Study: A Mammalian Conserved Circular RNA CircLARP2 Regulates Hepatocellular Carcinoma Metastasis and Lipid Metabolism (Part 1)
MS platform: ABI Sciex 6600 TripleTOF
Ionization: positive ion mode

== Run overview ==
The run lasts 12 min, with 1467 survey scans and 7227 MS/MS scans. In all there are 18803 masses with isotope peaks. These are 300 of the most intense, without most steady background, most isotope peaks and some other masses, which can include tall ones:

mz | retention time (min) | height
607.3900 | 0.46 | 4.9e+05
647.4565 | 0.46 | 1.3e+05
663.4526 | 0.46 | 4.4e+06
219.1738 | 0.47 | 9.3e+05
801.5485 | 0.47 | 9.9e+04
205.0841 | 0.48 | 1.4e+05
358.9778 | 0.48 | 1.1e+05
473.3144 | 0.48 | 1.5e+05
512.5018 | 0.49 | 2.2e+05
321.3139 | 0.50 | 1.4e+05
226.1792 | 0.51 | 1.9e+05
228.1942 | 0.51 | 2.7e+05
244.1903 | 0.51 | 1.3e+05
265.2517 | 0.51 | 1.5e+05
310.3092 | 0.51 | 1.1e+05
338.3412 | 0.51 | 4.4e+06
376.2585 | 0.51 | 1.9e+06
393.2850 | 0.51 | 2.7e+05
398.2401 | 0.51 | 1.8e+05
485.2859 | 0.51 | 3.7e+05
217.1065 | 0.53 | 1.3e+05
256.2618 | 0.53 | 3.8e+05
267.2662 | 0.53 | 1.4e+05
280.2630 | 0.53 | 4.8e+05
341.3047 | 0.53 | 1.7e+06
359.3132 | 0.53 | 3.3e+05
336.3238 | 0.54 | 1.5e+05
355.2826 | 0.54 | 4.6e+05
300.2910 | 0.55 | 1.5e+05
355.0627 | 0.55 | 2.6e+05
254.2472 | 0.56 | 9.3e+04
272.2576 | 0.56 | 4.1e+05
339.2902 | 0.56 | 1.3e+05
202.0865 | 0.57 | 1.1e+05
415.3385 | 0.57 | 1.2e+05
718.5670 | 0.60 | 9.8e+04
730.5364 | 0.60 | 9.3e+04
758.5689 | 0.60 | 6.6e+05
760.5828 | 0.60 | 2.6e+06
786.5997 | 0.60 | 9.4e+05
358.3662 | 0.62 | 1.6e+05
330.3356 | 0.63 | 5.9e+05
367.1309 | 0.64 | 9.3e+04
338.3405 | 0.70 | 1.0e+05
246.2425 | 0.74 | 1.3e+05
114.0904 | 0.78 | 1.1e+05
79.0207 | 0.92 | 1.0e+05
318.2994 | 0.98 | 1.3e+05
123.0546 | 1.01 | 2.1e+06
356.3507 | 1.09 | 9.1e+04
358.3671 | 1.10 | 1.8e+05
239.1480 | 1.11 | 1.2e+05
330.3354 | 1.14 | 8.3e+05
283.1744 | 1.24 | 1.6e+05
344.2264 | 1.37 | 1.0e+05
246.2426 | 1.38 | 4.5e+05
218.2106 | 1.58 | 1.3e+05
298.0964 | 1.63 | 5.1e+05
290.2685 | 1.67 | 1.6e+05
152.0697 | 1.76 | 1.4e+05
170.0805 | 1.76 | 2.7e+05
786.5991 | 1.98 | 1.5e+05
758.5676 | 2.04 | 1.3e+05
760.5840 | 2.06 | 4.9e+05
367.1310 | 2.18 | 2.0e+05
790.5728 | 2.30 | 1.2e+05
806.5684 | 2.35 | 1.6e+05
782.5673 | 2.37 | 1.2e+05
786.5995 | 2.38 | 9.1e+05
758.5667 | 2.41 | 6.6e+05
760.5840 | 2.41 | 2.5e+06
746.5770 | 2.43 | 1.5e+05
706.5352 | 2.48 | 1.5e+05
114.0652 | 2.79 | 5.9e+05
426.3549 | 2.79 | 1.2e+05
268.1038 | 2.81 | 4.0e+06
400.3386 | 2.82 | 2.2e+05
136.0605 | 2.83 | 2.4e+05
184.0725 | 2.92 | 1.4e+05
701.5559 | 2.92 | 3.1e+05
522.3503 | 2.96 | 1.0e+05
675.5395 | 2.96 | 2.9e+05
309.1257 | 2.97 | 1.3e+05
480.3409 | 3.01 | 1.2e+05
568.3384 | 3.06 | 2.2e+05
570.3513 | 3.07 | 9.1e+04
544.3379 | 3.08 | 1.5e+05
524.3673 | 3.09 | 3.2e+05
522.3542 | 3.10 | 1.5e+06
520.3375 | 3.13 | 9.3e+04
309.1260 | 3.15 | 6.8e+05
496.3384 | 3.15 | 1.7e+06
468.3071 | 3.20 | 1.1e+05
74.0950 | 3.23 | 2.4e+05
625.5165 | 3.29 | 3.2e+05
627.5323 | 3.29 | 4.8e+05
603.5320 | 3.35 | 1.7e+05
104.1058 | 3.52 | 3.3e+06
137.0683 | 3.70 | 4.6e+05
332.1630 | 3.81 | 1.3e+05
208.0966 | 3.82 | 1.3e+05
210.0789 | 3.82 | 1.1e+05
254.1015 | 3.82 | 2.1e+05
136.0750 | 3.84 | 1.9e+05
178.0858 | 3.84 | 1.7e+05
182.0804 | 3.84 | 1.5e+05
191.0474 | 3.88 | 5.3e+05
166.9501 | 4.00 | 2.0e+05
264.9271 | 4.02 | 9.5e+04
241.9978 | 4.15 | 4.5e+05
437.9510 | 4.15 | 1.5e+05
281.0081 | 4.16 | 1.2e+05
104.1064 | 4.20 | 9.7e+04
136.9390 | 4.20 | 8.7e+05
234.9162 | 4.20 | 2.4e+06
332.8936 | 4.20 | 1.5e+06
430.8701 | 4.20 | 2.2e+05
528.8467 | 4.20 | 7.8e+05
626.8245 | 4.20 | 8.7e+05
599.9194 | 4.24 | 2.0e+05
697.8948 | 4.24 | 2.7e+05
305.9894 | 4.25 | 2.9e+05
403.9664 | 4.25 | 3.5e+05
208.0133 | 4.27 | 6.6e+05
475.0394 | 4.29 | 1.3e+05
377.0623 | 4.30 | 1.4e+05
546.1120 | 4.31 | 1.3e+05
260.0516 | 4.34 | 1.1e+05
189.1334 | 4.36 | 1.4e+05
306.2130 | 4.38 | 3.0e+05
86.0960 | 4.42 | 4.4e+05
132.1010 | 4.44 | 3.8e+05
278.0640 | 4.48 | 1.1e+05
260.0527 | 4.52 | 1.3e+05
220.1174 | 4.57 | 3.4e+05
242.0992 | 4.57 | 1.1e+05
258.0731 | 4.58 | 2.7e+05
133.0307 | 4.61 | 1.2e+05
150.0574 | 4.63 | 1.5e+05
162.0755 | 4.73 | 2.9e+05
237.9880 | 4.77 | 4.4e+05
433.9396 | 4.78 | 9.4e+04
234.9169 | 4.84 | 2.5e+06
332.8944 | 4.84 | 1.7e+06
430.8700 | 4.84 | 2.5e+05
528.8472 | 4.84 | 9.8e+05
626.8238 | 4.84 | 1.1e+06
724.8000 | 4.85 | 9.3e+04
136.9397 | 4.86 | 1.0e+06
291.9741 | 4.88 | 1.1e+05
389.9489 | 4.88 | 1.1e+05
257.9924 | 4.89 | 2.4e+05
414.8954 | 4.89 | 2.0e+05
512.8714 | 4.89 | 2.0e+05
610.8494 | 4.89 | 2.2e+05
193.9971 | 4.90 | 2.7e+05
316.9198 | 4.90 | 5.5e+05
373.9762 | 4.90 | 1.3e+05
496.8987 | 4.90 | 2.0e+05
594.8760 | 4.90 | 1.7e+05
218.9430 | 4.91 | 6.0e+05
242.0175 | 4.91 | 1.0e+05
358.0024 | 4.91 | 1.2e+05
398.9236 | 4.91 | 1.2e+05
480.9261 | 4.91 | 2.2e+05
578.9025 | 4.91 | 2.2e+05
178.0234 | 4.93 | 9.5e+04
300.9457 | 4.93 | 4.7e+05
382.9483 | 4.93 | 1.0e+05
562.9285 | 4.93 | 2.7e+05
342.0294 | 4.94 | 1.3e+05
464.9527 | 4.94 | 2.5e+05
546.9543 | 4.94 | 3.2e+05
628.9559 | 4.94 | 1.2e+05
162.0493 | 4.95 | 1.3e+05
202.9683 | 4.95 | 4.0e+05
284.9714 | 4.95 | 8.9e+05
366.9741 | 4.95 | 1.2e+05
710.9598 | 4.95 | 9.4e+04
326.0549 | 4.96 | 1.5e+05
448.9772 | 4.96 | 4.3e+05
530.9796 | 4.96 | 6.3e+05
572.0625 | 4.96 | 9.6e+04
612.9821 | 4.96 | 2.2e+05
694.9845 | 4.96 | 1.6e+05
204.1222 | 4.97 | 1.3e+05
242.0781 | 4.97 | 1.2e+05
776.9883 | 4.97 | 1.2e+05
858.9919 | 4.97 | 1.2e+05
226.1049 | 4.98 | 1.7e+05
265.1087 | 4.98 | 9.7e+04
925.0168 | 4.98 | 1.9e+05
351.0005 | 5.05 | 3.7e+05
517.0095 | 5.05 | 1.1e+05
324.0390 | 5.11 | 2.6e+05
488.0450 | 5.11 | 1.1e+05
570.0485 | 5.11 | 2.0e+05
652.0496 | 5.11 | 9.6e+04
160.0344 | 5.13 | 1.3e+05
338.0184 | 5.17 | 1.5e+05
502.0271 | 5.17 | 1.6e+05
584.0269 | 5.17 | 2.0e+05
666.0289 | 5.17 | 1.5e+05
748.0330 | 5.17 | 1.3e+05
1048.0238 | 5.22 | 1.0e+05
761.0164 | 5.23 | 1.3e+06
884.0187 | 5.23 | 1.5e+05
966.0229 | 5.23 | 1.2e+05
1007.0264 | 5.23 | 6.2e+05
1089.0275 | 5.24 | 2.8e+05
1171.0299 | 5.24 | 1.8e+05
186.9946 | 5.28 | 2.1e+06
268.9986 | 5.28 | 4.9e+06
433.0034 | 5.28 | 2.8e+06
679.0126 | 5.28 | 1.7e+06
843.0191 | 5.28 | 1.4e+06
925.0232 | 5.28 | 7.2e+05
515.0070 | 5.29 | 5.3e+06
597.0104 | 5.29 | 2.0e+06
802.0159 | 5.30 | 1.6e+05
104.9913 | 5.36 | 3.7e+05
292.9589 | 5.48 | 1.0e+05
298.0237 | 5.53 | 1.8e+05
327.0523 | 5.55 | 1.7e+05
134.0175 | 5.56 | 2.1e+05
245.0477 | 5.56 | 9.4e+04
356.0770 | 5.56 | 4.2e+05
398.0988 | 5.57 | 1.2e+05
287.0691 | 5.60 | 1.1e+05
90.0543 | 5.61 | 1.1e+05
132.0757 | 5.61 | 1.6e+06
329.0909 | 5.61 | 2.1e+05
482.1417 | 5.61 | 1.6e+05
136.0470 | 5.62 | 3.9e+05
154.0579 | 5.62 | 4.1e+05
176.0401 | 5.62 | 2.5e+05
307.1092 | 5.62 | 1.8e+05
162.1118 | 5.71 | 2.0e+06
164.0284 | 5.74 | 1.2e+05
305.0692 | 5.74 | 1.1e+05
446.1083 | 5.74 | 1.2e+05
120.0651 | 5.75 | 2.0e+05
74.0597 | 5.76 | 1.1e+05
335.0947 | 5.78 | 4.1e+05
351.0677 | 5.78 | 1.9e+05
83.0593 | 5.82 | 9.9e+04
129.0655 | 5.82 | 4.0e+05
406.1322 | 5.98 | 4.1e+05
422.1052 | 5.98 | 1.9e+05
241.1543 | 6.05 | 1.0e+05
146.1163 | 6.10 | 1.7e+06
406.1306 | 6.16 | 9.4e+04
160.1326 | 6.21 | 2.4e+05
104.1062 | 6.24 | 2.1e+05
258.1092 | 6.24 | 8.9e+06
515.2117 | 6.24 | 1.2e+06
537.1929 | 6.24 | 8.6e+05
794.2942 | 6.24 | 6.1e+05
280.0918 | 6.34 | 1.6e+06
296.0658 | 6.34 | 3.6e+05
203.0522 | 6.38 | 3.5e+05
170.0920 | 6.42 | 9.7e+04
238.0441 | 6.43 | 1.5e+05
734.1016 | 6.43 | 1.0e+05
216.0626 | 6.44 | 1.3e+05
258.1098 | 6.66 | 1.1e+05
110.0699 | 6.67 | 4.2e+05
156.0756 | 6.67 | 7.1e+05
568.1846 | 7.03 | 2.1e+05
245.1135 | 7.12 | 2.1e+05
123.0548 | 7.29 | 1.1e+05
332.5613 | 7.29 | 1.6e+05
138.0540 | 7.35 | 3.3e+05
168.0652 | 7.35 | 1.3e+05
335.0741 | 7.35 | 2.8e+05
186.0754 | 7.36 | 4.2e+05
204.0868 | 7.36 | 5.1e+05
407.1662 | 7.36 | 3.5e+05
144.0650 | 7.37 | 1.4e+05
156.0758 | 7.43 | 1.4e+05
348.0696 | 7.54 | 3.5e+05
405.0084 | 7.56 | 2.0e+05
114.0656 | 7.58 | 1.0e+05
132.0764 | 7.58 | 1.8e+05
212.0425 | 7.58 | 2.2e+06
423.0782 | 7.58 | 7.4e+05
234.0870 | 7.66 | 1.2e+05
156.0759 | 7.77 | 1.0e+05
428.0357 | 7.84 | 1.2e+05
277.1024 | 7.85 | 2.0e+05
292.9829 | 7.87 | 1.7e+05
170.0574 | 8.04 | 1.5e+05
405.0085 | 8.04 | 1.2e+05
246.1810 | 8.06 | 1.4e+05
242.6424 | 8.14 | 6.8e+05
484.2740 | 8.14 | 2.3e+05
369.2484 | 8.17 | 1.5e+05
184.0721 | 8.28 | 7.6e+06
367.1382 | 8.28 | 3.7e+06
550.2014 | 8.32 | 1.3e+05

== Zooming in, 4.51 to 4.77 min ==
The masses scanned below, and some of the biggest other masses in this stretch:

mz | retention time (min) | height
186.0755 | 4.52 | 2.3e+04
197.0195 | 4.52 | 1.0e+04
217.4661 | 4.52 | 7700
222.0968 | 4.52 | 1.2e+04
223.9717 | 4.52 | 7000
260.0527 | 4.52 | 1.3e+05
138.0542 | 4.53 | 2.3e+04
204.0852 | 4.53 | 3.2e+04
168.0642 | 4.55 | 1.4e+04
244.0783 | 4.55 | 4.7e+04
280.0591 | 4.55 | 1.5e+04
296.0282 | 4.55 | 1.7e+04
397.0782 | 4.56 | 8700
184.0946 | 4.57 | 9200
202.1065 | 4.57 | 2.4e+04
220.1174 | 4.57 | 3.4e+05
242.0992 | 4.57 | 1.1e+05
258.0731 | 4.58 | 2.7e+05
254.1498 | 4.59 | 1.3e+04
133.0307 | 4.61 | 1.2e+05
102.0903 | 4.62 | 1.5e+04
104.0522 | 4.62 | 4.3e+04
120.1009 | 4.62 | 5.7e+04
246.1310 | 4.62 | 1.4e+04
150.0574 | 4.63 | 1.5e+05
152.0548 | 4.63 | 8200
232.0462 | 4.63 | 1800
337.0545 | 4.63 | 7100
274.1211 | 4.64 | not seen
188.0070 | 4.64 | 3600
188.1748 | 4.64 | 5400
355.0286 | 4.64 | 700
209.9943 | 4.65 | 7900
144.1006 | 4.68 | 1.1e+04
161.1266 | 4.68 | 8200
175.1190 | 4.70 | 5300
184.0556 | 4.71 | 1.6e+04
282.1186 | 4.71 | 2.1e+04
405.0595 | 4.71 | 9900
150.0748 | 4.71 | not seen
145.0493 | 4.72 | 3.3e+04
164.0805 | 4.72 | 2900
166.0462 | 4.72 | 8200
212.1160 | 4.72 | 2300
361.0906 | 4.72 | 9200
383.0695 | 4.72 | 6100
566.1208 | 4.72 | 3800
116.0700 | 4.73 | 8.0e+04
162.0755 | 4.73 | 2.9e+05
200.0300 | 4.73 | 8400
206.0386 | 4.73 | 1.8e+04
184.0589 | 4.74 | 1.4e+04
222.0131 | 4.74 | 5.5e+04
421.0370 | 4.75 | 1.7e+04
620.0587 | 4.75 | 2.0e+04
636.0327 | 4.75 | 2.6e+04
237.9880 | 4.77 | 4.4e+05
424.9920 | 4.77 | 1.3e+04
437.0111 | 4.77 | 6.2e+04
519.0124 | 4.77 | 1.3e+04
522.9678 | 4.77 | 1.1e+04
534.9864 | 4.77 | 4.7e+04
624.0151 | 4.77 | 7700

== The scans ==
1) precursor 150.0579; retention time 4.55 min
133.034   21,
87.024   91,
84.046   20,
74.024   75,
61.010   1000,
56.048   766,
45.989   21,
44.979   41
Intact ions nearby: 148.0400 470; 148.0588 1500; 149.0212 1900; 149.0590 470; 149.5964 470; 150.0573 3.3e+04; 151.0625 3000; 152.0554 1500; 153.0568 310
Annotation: C5H12NO2S+; most likely C5H8O2S as [M+NH4]+. No structure assigned. This ion alone may not settle the call. Estimated probability 0.79.
Peak assignments:
44.979 CHS+
61.010 C2H5S+ loss of C3H7NO2

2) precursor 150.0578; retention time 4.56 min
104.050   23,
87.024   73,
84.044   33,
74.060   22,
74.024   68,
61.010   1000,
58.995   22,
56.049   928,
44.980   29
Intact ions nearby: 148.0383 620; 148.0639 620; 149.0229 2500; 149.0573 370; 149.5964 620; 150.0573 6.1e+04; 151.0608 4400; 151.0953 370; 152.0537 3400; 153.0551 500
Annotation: [M+H]+ of Methionine (C5H11NO2S); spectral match. CSCCC(N)C(=O)O. Compound class: Organic acids and derivatives / Carboxylic acids and derivatives.
Peak assignments:
56.049 C3H6N+ loss of C2H6O2S
58.995 C2H3S+ loss of C3H9NO2
61.010 C2H5S+ loss of C3H7NO2
74.024 C2H4NO2+ loss of C3H8S
74.060 C3H8NO+ loss of C2H4OS
84.044 C4H6NO+

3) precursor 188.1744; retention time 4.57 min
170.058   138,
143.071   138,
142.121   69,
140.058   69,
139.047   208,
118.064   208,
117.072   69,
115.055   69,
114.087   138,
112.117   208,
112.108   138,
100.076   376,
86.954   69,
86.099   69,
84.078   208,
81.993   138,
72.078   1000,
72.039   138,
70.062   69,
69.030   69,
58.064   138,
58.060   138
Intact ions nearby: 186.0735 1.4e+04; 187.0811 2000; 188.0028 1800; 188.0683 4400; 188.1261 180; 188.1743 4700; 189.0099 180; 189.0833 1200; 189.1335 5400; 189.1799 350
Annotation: Composition C9H22N3O+; not identified further. This scan alone may not settle the call. Some main peaks are unassigned, so the spectrum may be mixed. The spectrum may be mixed.

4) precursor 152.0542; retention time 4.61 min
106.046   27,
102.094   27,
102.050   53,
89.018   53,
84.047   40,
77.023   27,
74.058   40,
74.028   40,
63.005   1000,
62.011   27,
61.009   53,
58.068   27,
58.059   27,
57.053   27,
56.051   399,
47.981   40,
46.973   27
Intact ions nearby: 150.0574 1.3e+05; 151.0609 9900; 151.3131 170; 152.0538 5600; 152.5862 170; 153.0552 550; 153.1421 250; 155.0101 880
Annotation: Tentative composition C5H12NO2S+. The selected precursor is its M+2 isotope peak.

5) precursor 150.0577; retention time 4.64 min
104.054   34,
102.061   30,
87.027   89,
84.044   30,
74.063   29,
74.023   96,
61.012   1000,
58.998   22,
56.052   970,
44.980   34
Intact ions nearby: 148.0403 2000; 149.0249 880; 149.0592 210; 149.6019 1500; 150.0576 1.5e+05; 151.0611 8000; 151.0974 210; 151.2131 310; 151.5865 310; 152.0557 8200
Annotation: Composition C5H12NO2S+; not identified further. This ion alone may not settle the call. Some main peaks are unassigned, so the spectrum may be mixed.

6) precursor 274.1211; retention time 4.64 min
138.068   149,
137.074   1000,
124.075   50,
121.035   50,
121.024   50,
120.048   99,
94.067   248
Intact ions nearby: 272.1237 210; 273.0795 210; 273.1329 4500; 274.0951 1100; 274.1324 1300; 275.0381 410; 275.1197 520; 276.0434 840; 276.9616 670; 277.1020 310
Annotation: Candidate ion formulas, none certain: C11H20N3O3S+ 0.35.

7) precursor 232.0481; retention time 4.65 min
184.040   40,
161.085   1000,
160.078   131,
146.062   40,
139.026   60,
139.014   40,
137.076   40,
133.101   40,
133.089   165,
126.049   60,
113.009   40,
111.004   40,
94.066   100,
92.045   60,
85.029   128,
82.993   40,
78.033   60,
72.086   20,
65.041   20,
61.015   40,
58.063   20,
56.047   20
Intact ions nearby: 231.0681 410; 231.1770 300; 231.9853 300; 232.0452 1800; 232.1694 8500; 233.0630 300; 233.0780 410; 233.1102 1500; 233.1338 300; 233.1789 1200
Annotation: By mass alone: 94.066 C6H8N+, 85.029 C4H5O2+. The spectrum may be mixed.

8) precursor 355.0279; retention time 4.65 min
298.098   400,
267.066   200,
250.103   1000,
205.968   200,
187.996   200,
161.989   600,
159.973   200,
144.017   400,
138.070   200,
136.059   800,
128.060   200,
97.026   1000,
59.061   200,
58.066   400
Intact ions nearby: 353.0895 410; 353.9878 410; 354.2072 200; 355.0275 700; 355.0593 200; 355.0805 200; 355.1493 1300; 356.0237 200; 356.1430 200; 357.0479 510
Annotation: By mass alone: 59.061 C2H7N2+, 58.066 C3H8N+. The spectrum may be mixed.

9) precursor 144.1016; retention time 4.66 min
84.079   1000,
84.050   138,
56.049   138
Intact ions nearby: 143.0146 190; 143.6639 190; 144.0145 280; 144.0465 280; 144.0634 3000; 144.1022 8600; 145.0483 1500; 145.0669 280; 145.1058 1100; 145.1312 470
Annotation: Composition C7H14NO2+; not identified further. Some main peaks are unassigned, so the spectrum may be mixed.

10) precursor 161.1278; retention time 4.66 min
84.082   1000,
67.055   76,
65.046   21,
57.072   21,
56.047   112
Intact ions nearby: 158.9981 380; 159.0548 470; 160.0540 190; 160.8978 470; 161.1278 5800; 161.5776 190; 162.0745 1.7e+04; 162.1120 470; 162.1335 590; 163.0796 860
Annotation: Composition C7H17N2O2+; not identified further. Estimated probability 1.00. Likely class: Carboxylic acids and derivatives.
Peak assignments:
67.055 C5H7+
84.082 C5H10N+ loss of C2H7NO2

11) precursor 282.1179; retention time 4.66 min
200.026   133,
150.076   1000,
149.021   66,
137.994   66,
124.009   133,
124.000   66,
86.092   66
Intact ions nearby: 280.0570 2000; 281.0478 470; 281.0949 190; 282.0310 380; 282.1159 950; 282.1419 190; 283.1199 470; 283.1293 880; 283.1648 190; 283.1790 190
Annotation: Neutral losses: C5H8O4 to 150.076.

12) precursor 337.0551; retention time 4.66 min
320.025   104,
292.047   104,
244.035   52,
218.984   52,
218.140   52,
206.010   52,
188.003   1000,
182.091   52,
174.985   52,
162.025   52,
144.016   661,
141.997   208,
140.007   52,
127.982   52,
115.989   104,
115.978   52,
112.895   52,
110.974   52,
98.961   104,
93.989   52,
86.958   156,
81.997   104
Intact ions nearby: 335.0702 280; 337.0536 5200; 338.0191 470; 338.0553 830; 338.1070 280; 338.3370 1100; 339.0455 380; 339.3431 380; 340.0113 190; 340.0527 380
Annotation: Candidate ion formulas, none certain: C9H14N4O8P+ 0.14.

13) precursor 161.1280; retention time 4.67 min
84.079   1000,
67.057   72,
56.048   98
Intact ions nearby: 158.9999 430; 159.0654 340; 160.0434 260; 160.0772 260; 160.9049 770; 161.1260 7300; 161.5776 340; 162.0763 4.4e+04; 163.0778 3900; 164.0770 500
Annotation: Composition C7H17N2O2+; not identified further. This scan alone may not settle the call. Some main peaks are unassigned, so the spectrum may be mixed.

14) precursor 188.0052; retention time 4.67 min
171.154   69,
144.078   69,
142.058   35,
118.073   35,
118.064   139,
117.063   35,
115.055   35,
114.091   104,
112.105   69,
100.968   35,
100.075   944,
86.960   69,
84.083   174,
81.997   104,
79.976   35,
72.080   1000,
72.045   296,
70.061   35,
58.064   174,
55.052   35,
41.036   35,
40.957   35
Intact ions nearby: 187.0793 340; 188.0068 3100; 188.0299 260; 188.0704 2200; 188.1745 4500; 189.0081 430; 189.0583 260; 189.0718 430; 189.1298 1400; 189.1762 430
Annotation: No confident match or formula. The spectrum may be mixed.

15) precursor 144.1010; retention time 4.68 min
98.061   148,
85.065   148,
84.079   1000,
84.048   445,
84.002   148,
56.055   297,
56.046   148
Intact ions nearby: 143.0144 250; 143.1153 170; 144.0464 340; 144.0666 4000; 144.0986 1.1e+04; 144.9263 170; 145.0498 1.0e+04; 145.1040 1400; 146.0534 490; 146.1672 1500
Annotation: Composition C7H14NO2+; not identified further. This scan alone may not settle the call. Some main peaks are unassigned, so the spectrum may be mixed.

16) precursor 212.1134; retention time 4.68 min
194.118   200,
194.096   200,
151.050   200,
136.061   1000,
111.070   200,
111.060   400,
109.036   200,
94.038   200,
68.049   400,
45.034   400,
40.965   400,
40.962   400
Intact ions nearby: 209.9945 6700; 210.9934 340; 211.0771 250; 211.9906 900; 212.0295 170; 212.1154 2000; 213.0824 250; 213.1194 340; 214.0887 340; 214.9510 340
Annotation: By mass alone: 45.034 C2H5O+.

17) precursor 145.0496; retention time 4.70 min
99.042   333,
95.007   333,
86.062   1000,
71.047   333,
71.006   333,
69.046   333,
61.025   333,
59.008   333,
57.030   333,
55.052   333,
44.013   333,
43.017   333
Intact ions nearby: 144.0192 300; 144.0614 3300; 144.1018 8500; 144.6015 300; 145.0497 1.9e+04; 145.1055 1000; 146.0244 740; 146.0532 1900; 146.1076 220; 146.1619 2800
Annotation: Tentative composition C6H9O4+. Some main peaks are unassigned, so the spectrum may be mixed.

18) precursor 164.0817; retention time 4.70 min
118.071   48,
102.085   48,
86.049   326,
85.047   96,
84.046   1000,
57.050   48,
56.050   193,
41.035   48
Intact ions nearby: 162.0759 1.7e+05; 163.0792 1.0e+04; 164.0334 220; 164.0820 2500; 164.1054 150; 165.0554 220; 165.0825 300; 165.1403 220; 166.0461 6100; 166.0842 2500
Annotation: Tentative composition C6H12NO4+. The selected precursor is its M+2 isotope peak.

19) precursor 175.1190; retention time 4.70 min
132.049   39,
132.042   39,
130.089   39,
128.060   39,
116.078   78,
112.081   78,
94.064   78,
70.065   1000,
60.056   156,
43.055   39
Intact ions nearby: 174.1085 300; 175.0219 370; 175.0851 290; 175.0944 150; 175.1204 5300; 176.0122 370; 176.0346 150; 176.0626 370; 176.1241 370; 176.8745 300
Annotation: Tentatively Arginine, NC(N)=NCCCC(N)C(=O)O or a related isomer (C6H14N4O2, [M+H]+). Estimated probability 0.53. Likely class: Carboxylic acids and derivatives.
Peak assignments:
70.065 C4H8N+
Ranked candidates for C6H14N4O2 [M+H]+:
Arginine, NC(N)=NCCCC(N)C(=O)O: 43%
other: 57%

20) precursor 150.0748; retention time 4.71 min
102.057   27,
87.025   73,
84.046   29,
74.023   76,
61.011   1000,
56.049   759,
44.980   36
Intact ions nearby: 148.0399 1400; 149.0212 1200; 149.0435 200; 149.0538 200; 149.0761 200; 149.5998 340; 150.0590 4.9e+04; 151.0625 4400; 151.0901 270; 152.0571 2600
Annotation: Composition C5H12NO4+; not identified further. Possibly formed in the source. Some main peaks are unassigned, so the spectrum may be mixed.

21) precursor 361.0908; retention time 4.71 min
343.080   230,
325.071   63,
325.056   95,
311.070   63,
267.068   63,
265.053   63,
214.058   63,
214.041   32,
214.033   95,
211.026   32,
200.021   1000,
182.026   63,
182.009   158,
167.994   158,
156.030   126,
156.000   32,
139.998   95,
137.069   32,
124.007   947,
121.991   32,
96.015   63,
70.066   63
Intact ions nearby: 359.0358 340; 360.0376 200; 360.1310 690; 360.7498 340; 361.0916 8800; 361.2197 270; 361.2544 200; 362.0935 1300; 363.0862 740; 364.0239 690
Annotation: Neutral losses: H2O to 343.080. By mass alone: 70.066 C4H8N+.

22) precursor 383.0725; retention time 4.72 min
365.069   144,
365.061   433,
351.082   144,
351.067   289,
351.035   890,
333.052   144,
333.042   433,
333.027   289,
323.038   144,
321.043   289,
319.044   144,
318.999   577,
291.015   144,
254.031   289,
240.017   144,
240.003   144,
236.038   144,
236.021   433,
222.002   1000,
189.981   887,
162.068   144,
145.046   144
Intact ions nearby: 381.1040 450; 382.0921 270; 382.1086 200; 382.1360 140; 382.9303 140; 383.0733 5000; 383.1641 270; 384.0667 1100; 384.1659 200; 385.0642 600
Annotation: Neutral losses: H2O to 365.061, C5H7NO3 to 254.031.

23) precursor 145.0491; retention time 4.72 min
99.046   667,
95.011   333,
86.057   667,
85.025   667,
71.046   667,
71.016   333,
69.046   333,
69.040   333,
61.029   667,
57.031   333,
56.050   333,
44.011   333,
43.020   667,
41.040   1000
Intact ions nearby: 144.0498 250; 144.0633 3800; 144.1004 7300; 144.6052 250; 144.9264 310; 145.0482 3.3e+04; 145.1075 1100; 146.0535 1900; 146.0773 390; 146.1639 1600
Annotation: Composition C6H9O4+; not identified further. Some main peaks are unassigned, so the spectrum may be mixed.

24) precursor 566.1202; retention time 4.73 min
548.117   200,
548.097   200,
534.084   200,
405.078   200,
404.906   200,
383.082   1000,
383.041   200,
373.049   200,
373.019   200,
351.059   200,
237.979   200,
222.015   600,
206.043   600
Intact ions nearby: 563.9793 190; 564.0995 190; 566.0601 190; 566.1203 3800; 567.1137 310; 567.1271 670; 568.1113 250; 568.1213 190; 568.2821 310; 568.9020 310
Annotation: No confident match or formula.

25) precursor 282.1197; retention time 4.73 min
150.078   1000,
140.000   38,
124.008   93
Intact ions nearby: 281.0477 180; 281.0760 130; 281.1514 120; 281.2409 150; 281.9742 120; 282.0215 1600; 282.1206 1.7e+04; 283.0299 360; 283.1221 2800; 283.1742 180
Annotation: Composition C11H16N5O4+; not identified further. Estimated probability 0.96. Likely class: Purine nucleosides.
Peak assignments:
150.078 C6H8N5+

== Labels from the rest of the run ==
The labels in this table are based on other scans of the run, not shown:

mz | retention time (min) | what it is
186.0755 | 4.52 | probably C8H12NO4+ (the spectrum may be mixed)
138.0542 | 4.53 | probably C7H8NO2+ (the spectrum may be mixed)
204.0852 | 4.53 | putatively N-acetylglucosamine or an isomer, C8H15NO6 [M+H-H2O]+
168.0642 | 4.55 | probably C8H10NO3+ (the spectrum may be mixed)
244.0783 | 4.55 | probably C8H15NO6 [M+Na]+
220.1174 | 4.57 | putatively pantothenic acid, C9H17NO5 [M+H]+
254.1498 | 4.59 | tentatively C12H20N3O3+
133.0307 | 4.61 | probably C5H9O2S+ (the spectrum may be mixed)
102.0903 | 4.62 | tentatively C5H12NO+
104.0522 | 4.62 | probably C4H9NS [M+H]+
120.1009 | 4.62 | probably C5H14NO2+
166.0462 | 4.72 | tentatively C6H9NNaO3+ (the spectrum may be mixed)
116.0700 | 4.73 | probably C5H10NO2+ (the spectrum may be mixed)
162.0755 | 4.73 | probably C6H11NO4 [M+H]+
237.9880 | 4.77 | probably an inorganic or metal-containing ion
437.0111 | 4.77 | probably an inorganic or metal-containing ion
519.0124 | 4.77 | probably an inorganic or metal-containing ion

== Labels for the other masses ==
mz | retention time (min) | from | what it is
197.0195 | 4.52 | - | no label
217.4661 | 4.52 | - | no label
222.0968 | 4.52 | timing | probably [M+H]+ of the molecule that gives 204.0852 (putatively N-acetylglucosamine or an isomer)
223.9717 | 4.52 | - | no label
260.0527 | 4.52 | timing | probably [M+K]+ of the molecule that gives 244.0783 (C8H15NO6)
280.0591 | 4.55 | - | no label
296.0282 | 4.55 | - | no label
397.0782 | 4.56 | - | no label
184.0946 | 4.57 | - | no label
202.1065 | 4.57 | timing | probably [M+H-H2O]+ of the molecule that gives 220.1174 (putatively pantothenic acid)
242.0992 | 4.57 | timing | probably [M+Na]+ of the molecule that gives 220.1174 (putatively pantothenic acid)
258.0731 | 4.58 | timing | probably [M+K]+ of the molecule that gives 220.1174 (putatively pantothenic acid)
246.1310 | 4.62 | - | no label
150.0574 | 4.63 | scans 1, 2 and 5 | putatively Methionine, C5H11NO2S [M+H]+
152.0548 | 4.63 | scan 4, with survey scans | probably an isotope peak of 150.0574
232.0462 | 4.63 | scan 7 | no label
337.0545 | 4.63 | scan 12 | no label
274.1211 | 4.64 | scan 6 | no label
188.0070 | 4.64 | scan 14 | no label
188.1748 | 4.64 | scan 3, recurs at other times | probably C9H22N3O+ (the spectrum may be mixed) (perhaps background, or a peak's tail)
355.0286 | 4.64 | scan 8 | no label
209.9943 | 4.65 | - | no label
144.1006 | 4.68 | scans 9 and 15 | probably C7H14NO2+ (the spectrum may be mixed)
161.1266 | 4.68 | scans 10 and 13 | C7H17N2O2+
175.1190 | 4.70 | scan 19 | tentatively Arginine or an isomer, C6H14N4O2 [M+H]+
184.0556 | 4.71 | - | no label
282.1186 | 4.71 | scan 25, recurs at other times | C11H16N5O4+ (perhaps background, or a peak's tail)
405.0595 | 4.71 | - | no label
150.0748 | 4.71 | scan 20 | probably C5H12NO4+ (the spectrum may be mixed) (not in the survey scan, so doubtful)
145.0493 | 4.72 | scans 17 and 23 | tentatively C6H9O4+ (the spectrum may be mixed)
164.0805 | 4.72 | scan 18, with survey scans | probably an isotope peak of 162.0755
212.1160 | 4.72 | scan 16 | no label
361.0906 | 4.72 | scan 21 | no label
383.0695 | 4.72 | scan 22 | no label
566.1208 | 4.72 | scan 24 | no label
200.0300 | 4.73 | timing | probably [M+K]+ of the molecule that gives 162.0755 (C6H11NO4)
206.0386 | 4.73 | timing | probably [M+2Na-H]+ of the molecule that gives 162.0755 (C6H11NO4)
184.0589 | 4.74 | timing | probably [M+Na]+ of the molecule that gives 162.0755 (C6H11NO4)
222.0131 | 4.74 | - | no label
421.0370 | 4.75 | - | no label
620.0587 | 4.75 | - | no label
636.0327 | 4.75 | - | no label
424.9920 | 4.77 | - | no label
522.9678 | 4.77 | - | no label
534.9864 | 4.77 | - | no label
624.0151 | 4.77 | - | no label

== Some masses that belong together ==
- At 4.53 min, 2 masses probably come from one molecule, putatively N-acetylglucosamine or an isomer (C8H15NO6): 204.0852 [M+H-H2O]+ and 222.0968 [M+H]+.
- At 4.55 min, 2 masses probably come from one molecule, C8H15NO6: 244.0783 [M+Na]+ and 260.0527 [M+K]+.
- At 4.57 min, 4 masses probably come from one molecule, putatively pantothenic acid (C9H17NO5): 220.1174 [M+H]+, 242.0992 [M+Na]+, 258.0731 [M+K]+ and 202.1065 [M+H-H2O]+.
- At 4.73 min, 4 masses probably come from one molecule, C6H11NO4: 162.0755 [M+H]+, 184.0589 [M+Na]+, 200.0300 [M+K]+ and 206.0386 [M+2Na-H]+.